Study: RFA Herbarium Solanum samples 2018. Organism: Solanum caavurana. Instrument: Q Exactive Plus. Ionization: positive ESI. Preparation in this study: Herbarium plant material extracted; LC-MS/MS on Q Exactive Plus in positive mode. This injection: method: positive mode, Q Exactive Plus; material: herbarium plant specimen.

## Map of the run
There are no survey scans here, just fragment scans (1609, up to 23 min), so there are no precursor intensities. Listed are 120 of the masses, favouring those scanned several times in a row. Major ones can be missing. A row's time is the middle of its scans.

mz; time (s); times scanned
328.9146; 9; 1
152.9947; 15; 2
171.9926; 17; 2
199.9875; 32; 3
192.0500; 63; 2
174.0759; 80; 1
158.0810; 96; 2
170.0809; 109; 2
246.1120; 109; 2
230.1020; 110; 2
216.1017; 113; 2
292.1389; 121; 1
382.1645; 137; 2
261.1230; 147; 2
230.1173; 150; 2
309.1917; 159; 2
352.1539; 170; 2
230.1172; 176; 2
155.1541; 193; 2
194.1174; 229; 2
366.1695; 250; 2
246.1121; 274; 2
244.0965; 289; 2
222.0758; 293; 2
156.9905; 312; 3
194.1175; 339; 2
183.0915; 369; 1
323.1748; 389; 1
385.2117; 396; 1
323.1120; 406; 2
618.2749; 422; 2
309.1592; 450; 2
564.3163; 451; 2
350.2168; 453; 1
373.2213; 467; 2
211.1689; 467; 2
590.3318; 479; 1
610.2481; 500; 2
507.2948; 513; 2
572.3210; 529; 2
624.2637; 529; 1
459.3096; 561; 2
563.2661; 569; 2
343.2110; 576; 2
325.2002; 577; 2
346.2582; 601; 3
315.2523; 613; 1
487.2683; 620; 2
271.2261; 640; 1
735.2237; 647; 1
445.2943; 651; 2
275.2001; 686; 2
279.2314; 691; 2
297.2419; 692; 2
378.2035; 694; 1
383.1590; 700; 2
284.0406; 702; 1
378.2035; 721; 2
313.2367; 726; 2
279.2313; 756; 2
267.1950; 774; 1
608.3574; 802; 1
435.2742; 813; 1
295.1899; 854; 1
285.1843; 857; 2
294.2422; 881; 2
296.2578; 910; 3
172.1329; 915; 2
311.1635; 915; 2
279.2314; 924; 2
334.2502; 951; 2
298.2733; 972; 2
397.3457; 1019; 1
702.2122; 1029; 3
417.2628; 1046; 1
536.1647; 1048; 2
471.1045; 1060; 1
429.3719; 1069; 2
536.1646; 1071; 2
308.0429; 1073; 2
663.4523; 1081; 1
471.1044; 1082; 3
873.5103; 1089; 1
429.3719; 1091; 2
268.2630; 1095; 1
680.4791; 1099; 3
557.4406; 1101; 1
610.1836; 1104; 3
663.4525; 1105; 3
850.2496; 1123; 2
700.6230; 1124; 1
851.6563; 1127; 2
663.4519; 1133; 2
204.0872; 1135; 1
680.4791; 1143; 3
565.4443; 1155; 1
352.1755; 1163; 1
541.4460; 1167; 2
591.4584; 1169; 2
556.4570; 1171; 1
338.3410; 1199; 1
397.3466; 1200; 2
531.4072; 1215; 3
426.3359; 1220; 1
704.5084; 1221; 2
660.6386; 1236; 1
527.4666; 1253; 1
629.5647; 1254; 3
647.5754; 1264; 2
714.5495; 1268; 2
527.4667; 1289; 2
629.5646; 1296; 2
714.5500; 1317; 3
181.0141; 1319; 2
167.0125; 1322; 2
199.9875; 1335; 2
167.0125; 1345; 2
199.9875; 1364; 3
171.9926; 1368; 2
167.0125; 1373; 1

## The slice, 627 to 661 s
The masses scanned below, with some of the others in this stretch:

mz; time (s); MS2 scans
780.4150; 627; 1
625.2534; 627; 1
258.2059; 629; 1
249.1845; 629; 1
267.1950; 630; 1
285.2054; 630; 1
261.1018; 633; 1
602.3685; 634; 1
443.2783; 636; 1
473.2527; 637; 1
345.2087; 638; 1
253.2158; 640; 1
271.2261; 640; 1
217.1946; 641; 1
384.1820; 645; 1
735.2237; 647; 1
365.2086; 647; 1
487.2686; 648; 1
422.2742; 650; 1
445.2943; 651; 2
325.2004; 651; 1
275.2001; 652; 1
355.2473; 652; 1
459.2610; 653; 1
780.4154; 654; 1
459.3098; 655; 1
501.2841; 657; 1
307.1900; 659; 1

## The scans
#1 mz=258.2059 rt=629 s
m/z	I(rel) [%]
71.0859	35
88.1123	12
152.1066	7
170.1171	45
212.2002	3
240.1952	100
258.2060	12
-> C14H28NO3+; most likely C14H27NO3 as [M+H]+. No structure assigned. Estimated probability 0.96. Class: Fatty Acyls.
Candidates for C14H27NO3 [M+H]+, with the chance of each:
9-oxo-9-(pentylamino)nonanoic acid, CCCCCNC(=O)CCCCCCCC(=O)O 26%
CCC(C)CNC(=O)CCCCCCCC(=O)O (in silico) 7%
something else 67%
Fragment ions:
258.2060: C14H28NO3+ (precursor)
240.1952: C14H26NO2+ (loss of H2O)
170.1171: C9H16NO2+ (loss of C5H12O)
88.1123: C5H14N+
71.0859: C5H11+

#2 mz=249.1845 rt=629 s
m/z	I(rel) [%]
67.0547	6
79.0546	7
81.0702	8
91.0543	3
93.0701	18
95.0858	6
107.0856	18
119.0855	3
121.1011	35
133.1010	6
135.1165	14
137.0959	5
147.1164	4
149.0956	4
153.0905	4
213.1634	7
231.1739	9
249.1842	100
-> Composition C16H25O2+; not identified further. Estimated probability 1.00.
Fragment ions:
249.1842: C16H25O2+ (precursor)
231.1739: C16H23O+ (loss of H2O)
213.1634: C16H21+ (loss of 2 H2O)
153.0905: C9H13O2+ (loss of C7H12)
149.0956: C10H13O+
147.1164: C11H15+
137.0959: C9H13O+
135.1165: C10H15+
133.1010: C10H13+
121.1011: C9H13+
119.0855: C9H11+
107.0856: C8H11+
95.0858: C7H11+
93.0701: C7H9+
91.0543: C7H7+
81.0702: C6H9+
79.0546: C6H7+
67.0547: C5H7+

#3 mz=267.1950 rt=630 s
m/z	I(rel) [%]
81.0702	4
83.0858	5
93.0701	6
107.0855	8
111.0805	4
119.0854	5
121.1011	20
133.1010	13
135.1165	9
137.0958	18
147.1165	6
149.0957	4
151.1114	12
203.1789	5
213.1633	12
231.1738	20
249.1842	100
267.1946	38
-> Level 3: related to FA 18:2;O, with -C2H6 (-30.0470 Da). 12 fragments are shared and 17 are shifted. So [M+H]+ of C16H26O3. The link is tentative.
Fragment ions:
267.1946: C16H27O3+ (precursor)
249.1842: C16H25O2+ (loss of H2O)
231.1738: C16H23O+ (loss of 2 H2O)
213.1633: C16H21+ (loss of 3 H2O)
203.1789: C15H23+ (loss of CH2O2 + H2O)
151.1114: C10H15O+
149.0957: C10H13O+
147.1165: C11H15+
137.0958: C9H13O+
135.1165: C10H15+
133.1010: C10H13+
121.1011: C9H13+
119.0854: C9H11+
111.0805: C7H11O+
107.0855: C8H11+
93.0701: C7H9+
83.0858: C6H11+
81.0702: C6H9+

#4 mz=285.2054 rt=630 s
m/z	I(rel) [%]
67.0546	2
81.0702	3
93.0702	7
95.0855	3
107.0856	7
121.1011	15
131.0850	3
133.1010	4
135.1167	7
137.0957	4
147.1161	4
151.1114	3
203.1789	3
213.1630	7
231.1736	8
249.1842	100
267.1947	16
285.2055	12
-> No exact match. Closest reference: FA 18:2;O3 ([M+H-H2O]+ 311.2217), shifted by -26.0157 (-C2H2). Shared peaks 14, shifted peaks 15. That gives C16H29O4+. The link is tentative.
Fragment ions:
285.2055: C16H29O4+ (precursor)
267.1947: C16H27O3+ (loss of H2O)
249.1842: C16H25O2+ (loss of 2 H2O)
231.1736: C16H23O+ (loss of 3 H2O)
213.1630: C16H21+
203.1789: C15H23+
151.1114: C10H15O+
147.1161: C11H15+
137.0957: C9H13O+
135.1167: C10H15+
133.1010: C10H13+
131.0850: C10H11+
121.1011: C9H13+
107.0856: C8H11+
95.0855: C7H11+
93.0702: C7H9+
81.0702: C6H9+
67.0546: C5H7+

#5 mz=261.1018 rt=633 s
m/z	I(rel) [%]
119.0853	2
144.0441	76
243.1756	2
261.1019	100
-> C17H13N2O+; most likely C17H12N2O as [M+H]+. No structure assigned. Estimated probability 0.96.
Candidates for C17H12N2O [M+H]+, with the chance of each:
bis(1H-indol-3-yl)methanone, O=C(c1c[nH]c2ccccc12)c1c[nH]c2ccccc12 7%
bis(1H-indol-2-yl)methanone, O=C(c1cc2ccccc2[nH]1)c1cc2ccccc2[nH]1 4%
something else 89%
Fragment ions:
261.1019: C17H13N2O+ (precursor)
144.0441: C9H6NO+

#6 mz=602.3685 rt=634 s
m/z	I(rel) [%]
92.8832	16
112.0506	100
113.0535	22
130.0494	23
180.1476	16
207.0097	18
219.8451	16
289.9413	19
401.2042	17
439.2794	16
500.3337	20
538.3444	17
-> Fragments with one fitting formula: 130.0494 C5H8NO3+, 112.0506 C4H6N3O+. No formula scored well. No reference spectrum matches.

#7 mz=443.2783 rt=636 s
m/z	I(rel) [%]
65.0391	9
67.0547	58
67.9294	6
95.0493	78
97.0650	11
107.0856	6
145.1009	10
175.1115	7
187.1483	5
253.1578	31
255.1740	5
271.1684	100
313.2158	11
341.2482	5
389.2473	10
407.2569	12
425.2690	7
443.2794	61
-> Composition C27H39O5+; not identified further. Estimated probability 1.00. Class: Steroids and steroid derivatives.
Candidates for C27H38O5 [M+H]+, with the chance of each:
CC1=C(CO)C(=O)OC(C(C)C2CCC3C4CCC5=C(C(=O)CC(O)C5)C4CCC23C)C1 (in silico) 7%
CC1=C(CO)C(=O)OC(C(C)C2CCC3C4CC(=O)C5=C(CCC(O)C5)C4CCC23C)C1 (in silico) 5%
something else 88%
Fragment ions:
443.2794: C27H39O5+ (precursor)
425.2690: C27H37O4+ (loss of H2O)
407.2569: C27H35O3+ (loss of 2 H2O)
389.2473: C27H33O2+ (loss of 3 H2O)
313.2158: C21H29O2+
271.1684: C18H23O2+
255.1740: C18H23O+
253.1578: C18H21O+
187.1483: C14H19+
175.1115: C12H15O+
145.1009: C11H13+
107.0856: C8H11+
97.0650: C6H9O+
95.0493: C6H7O+
67.0547: C5H7+
65.0391: C5H5+

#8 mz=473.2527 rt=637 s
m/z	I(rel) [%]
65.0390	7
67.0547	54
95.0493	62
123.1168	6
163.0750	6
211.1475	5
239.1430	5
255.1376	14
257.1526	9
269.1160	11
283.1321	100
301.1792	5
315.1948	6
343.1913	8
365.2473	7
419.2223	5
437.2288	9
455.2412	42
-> C27H37O7+; most likely C27H36O7 as [M+H]+. No structure assigned. Estimated probability 0.73.
Fragment ions:
455.2412: C27H35O6+ (loss of H2O)
419.2223: C27H31O4+ (loss of 3 H2O)
365.2473: C25H33O2+
315.1948: C20H27O3+
301.1792: C19H25O3+
283.1321: C18H19O3+
269.1160: C17H17O3+
257.1526: C17H21O2+
255.1376: C17H19O2+
239.1430: C17H19O+
211.1475: C16H19+
163.0750: C10H11O2+
123.1168: C9H15+
95.0493: C6H7O+
67.0547: C5H7+
65.0390: C5H5+

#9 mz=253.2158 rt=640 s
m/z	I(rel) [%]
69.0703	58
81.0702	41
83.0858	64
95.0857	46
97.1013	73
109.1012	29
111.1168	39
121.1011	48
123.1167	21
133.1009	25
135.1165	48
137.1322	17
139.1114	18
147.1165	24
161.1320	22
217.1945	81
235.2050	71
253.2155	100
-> Composition C16H29O2+; not identified further. Estimated probability 1.00. Class: Fatty Acyls.
Fragment ions:
253.2155: C16H29O2+ (precursor)
235.2050: C16H27O+ (loss of H2O)
217.1945: C16H25+ (loss of 2 H2O)
139.1114: C9H15O+
137.1322: C10H17+
135.1165: C10H15+
133.1009: C10H13+
123.1167: C9H15+
121.1011: C9H13+
111.1168: C8H15+
109.1012: C8H13+
97.1013: C7H13+
95.0857: C7H11+
83.0858: C6H11+
81.0702: C6H9+
69.0703: C5H9+

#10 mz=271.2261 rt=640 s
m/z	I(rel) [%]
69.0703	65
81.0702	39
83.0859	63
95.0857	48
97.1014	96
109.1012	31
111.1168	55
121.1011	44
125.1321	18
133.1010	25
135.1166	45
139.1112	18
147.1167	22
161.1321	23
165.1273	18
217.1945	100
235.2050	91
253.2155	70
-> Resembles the [M+H]+ spectrum of 16-hydroxypalmitic acid (O=C(O)CCCCCCCCCCCCCCCO, m/z 273.2424); the precursor differs by -H2. (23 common, 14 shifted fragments) Likely C16H30O3, observed as [M+H]+. Reads as two fewer hydrogens (one more ring or double bond). The formula is firmer than the structure.
Fragment ions:
253.2155: C16H29O2+ (loss of H2O)
235.2050: C16H27O+ (loss of 2 H2O)
217.1945: C16H25+ (loss of 3 H2O)
147.1167: C11H15+
139.1112: C9H15O+
135.1166: C10H15+
133.1010: C10H13+
125.1321: C9H17+
121.1011: C9H13+
111.1168: C8H15+
109.1012: C8H13+
97.1014: C7H13+
95.0857: C7H11+
83.0859: C6H11+
81.0702: C6H9+
69.0703: C5H9+

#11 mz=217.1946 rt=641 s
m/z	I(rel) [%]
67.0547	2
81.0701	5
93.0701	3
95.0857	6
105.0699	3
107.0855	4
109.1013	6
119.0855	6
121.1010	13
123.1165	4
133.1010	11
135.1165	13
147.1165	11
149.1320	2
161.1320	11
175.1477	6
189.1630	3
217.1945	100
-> Composition C16H25+; not identified further. Estimated probability 1.00.
Fragment ions:
217.1945: C16H25+ (precursor)
189.1630: C14H21+ (loss of C2H4)
175.1477: C13H19+ (loss of C3H6)
161.1320: C12H17+ (loss of C4H8)
149.1320: C11H17+ (loss of C5H8)
147.1165: C11H15+ (loss of C5H10)
135.1165: C10H15+ (loss of C6H10)
133.1010: C10H13+ (loss of C6H12)
123.1165: C9H15+ (loss of C7H10)
121.1010: C9H13+ (loss of C7H12)
119.0855: C9H11+ (loss of C7H14)
109.1013: C8H13+
107.0855: C8H11+
105.0699: C8H9+
95.0857: C7H11+
93.0701: C7H9+
81.0701: C6H9+
67.0547: C5H7+

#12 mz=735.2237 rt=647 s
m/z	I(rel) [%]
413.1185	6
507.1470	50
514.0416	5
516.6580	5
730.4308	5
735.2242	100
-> No formula scored well. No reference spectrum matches.

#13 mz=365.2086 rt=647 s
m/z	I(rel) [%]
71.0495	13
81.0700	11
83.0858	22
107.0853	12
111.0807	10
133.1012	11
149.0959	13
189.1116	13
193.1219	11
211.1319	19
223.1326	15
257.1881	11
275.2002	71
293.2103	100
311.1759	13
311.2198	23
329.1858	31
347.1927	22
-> Fragments with one fitting formula: 149.0959 C10H13O+, 133.1012 C10H13+, 111.0807 C7H11O+, 107.0853 C8H11+, 83.0858 C6H11+, 81.0700 C6H9+. No formula scored well. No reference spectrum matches.

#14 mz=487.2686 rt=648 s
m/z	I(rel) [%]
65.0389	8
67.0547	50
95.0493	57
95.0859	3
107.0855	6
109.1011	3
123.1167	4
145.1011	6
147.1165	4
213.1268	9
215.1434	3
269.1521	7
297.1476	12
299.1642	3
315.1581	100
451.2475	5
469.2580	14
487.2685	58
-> C28H39O7+; most likely C28H38O7 as [M+H]+. No structure assigned. Estimated probability 0.71. Class: Steroids and steroid derivatives.
Fragment ions:
487.2685: C28H39O7+ (precursor)
469.2580: C28H37O6+ (loss of H2O)
451.2475: C28H35O5+ (loss of 2 H2O)
315.1581: C19H23O4+
297.1476: C19H21O3+
213.1268: C15H17O+
145.1011: C11H13+
123.1167: C9H15+
107.0855: C8H11+
95.0493: C6H7O+
67.0547: C5H7+
65.0389: C5H5+

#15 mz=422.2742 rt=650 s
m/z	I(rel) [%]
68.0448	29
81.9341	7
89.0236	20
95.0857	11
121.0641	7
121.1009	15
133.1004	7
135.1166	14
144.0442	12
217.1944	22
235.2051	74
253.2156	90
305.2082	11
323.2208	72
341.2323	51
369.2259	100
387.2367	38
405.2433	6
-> Precursor loses H2O + NH3 to 387.2367. Candidate ion formulas, none certain: C20H40NO8+, score 0.70. Top candidate: [M+NH4]+ of C20H36O8. Under C20H40NO8+: peaks explained: 387.2367 C20H35O7+, 369.2259 C20H33O6+, 341.2323 C19H33O5+, 323.2208 C19H31O4+, 253.2156 C16H29O2+, 217.1944 C16H25+, 135.1166 C10H15+, 133.1004 C10H13+, 121.1009 C9H13+, 121.0641 C8H9O+, 95.0857 C7H11+, 89.0236 C3H5O3+. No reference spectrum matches.

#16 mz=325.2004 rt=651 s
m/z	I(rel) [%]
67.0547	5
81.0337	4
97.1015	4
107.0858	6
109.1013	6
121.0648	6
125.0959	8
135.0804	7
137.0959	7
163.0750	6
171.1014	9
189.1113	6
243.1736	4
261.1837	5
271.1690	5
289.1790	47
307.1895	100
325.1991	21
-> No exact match. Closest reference: FA 18:3;O2 ([M+H]+ 311.2217), shifted by +13.9793 (+O -H2). (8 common, 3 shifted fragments) Ion C18H29O5+, neutral C18H28O5. The link is tentative.
Fragment ions:
325.1991: C18H29O5+ (precursor)
307.1895: C18H27O4+ (loss of H2O)
289.1790: C18H25O3+ (loss of 2 H2O)
271.1690: C18H23O2+ (loss of 3 H2O)
261.1837: C17H25O2+ (loss of CH2O2 + H2O)
189.1113: C9H17O4+
137.0959: C9H13O+
125.0959: C8H13O+
121.0648: C8H9O+
109.1013: C8H13+
107.0858: C8H11+
97.1015: C7H13+

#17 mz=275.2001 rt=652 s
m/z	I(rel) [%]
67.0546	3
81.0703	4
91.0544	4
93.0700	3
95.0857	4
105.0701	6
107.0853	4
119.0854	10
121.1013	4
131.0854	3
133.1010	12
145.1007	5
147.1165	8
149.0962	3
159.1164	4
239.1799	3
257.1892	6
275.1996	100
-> Composition C18H27O2+; not identified further. Estimated probability 1.00. Class: Fatty Acyls.
Fragment ions:
275.1996: C18H27O2+ (precursor)
257.1892: C18H25O+ (loss of H2O)
239.1799: C18H23+ (loss of 2 H2O)
159.1164: C12H15+
149.0962: C10H13O+
147.1165: C11H15+
145.1007: C11H13+
133.1010: C10H13+
131.0854: C10H11+
121.1013: C9H13+
119.0854: C9H11+
107.0853: C8H11+
105.0701: C8H9+
95.0857: C7H11+
93.0700: C7H9+
91.0544: C7H7+
81.0703: C6H9+
67.0546: C5H7+

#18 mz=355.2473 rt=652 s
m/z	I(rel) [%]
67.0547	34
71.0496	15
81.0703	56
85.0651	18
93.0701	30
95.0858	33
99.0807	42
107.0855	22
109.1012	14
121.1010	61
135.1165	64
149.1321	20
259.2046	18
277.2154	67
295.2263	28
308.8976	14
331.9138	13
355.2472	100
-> Composition C20H35O5+; not identified further. Estimated probability 1.00.
Fragment ions:
355.2472: C20H35O5+ (precursor)
295.2263: C18H31O3+ (loss of C2H4O2)
277.2154: C18H29O2+ (loss of C2H6O3)
259.2046: C18H27O+
149.1321: C11H17+
135.1165: C10H15+
121.1010: C9H13+
109.1012: C8H13+
107.0855: C8H11+
99.0807: C6H11O+
95.0858: C7H11+
93.0701: C7H9+
85.0651: C5H9O+
81.0703: C6H9+
71.0496: C4H7O+
67.0547: C5H7+

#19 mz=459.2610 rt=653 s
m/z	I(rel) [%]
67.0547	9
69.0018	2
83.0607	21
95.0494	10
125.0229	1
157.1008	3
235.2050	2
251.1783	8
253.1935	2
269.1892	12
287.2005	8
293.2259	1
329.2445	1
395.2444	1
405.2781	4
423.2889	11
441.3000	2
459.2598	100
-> Fragments with one fitting formula: 157.1008 C12H13+, 125.0229 C6H5O3+, 95.0494 C6H7O+, 83.0607 C4H7N2+. No formula scored well. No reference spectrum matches.

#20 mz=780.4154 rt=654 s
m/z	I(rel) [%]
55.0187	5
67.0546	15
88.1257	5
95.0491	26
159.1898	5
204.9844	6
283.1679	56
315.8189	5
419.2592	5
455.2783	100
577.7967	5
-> Fragments with one fitting formula: 95.0491 C6H7O+, 67.0546 C5H7+. No formula scored well. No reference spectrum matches.

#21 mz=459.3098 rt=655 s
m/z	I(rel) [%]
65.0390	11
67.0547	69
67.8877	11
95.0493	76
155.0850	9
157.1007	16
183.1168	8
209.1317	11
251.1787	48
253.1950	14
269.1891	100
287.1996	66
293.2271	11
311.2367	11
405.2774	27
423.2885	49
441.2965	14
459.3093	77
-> [M+H]+ of C28H42O5; a weak lead is Sominone, CC1=C(CO)C(=O)OC(C(C)C2CCC3C4CC=C5CC(O)CC(O)C5(C)C4CCC23C)C1 or something close to it. Estimated probability 0.51. Class: Steroids and steroid derivatives.
Candidates for C28H42O5 [M+H]+, with the chance of each:
Sominone, CC1=C(CO)C(=O)OC(C(C)C2CCC3C4CC=C5CC(O)CC(O)C5(C)C4CCC23C)C1 27%
something else 73%
Fragment ions:
459.3093: C28H43O5+ (precursor)
423.2885: C28H39O3+ (loss of 2 H2O)
405.2774: C28H37O2+ (loss of 3 H2O)
311.2367: C22H31O+
287.1996: C19H27O2+
269.1891: C19H25O+
253.1950: C19H25+
251.1787: C19H23+
209.1317: C16H17+
183.1168: C14H15+
157.1007: C12H13+
155.0850: C12H11+
95.0493: C6H7O+
67.0547: C5H7+
65.0390: C5H5+

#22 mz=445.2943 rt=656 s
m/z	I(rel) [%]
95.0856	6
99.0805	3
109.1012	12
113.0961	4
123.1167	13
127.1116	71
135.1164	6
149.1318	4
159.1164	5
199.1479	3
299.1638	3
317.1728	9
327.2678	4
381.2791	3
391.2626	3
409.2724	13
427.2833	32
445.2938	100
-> Composition C27H41O5+; not identified further. Estimated probability 0.99.
Fragment ions:
445.2938: C27H41O5+ (precursor)
427.2833: C27H39O4+ (loss of H2O)
409.2724: C27H37O3+ (loss of 2 H2O)
391.2626: C27H35O2+ (loss of 3 H2O)
381.2791: C26H37O2+ (loss of CH2O2 + H2O)
327.2678: C23H35O+
299.1638: C19H23O3+
199.1479: C15H19+
159.1164: C12H15+
149.1318: C11H17+
135.1164: C10H15+
127.1116: C8H15O+
123.1167: C9H15+
113.0961: C7H13O+
109.1012: C8H13+
99.0805: C6H11O+
95.0856: C7H11+

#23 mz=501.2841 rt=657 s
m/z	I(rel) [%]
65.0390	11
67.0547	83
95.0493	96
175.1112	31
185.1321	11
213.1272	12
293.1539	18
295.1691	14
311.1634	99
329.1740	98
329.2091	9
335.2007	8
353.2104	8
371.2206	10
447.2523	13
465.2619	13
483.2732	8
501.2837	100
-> C29H41O7+; most likely C29H40O7 as [M+H]+. No structure assigned. Estimated probability 0.82. Class: Steroids and steroid derivatives.
Fragment ions:
501.2837: C29H41O7+ (precursor)
483.2732: C29H39O6+ (loss of H2O)
465.2619: C29H37O5+ (loss of 2 H2O)
447.2523: C29H35O4+ (loss of 3 H2O)
371.2206: C23H31O4+
353.2104: C23H29O3+
335.2007: C23H27O2+
329.1740: C20H25O4+
311.1634: C20H23O3+
295.1691: C20H23O2+
293.1539: C20H21O2+
213.1272: C15H17O+
185.1321: C14H17+
175.1112: C12H15O+
95.0493: C6H7O+
67.0547: C5H7+
65.0390: C5H5+

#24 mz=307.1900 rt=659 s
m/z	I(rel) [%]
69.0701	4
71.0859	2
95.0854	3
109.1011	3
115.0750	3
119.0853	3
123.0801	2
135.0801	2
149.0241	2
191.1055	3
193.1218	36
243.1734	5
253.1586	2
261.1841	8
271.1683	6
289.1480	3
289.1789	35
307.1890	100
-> Composition C18H27O4+; not identified further. Estimated probability 0.99.
Fragment ions:
307.1890: C18H27O4+ (precursor)
289.1789: C18H25O3+ (loss of H2O)
271.1683: C18H23O2+ (loss of 2 H2O)
261.1841: C17H25O2+ (loss of CH2O2)
253.1586: C18H21O+ (loss of 3 H2O)
243.1734: C17H23O+ (loss of CH2O2 + H2O)
193.1218: C12H17O2+
191.1055: C12H15O2+
149.0241: C8H5O3+
135.0801: C9H11O+
123.0801: C8H11O+
119.0853: C9H11+
115.0750: C6H11O2+
109.1011: C8H13+
95.0854: C7H11+
71.0859: C5H11+
69.0701: C5H9+

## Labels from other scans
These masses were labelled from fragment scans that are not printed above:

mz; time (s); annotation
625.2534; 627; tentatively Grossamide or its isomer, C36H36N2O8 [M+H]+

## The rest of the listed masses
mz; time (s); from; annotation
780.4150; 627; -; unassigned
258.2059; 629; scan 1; probably C14H27NO3 [M+H]+
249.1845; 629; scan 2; C16H25O2+
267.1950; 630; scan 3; probably C16H26O3 [M+H]+
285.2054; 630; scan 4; C16H29O4+
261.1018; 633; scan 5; probably C17H12N2O [M+H]+
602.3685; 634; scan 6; unassigned
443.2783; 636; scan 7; C27H39O5+
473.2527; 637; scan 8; probably C27H36O7 [M+H]+
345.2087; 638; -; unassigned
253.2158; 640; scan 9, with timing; probably [M+H-H2O]+ of the molecule that gives 271.2261 (C16H30O3)
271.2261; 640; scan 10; probably C16H30O3 [M+H]+
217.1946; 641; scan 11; C16H25+
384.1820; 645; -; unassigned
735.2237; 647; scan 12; unassigned
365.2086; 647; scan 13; unassigned
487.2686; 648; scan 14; probably C28H38O7 [M+H]+
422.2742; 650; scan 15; unassigned
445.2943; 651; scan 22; C27H41O5+
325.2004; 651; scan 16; probably C18H28O5 [M+H]+
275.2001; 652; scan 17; C18H27O2+
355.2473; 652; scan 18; C20H35O5+
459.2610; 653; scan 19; unassigned
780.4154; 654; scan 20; unassigned
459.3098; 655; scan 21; tentatively Sominone or an isomer, C28H42O5 [M+H]+
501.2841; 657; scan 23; probably C29H40O7 [M+H]+
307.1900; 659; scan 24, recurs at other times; C18H27O4+ (perhaps background, or a peak's tail)

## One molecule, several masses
- At 640 s, 2 masses probably come from one molecule, C16H30O3: 271.2261 [M+H]+ and 253.2158 [M+H-H2O]+.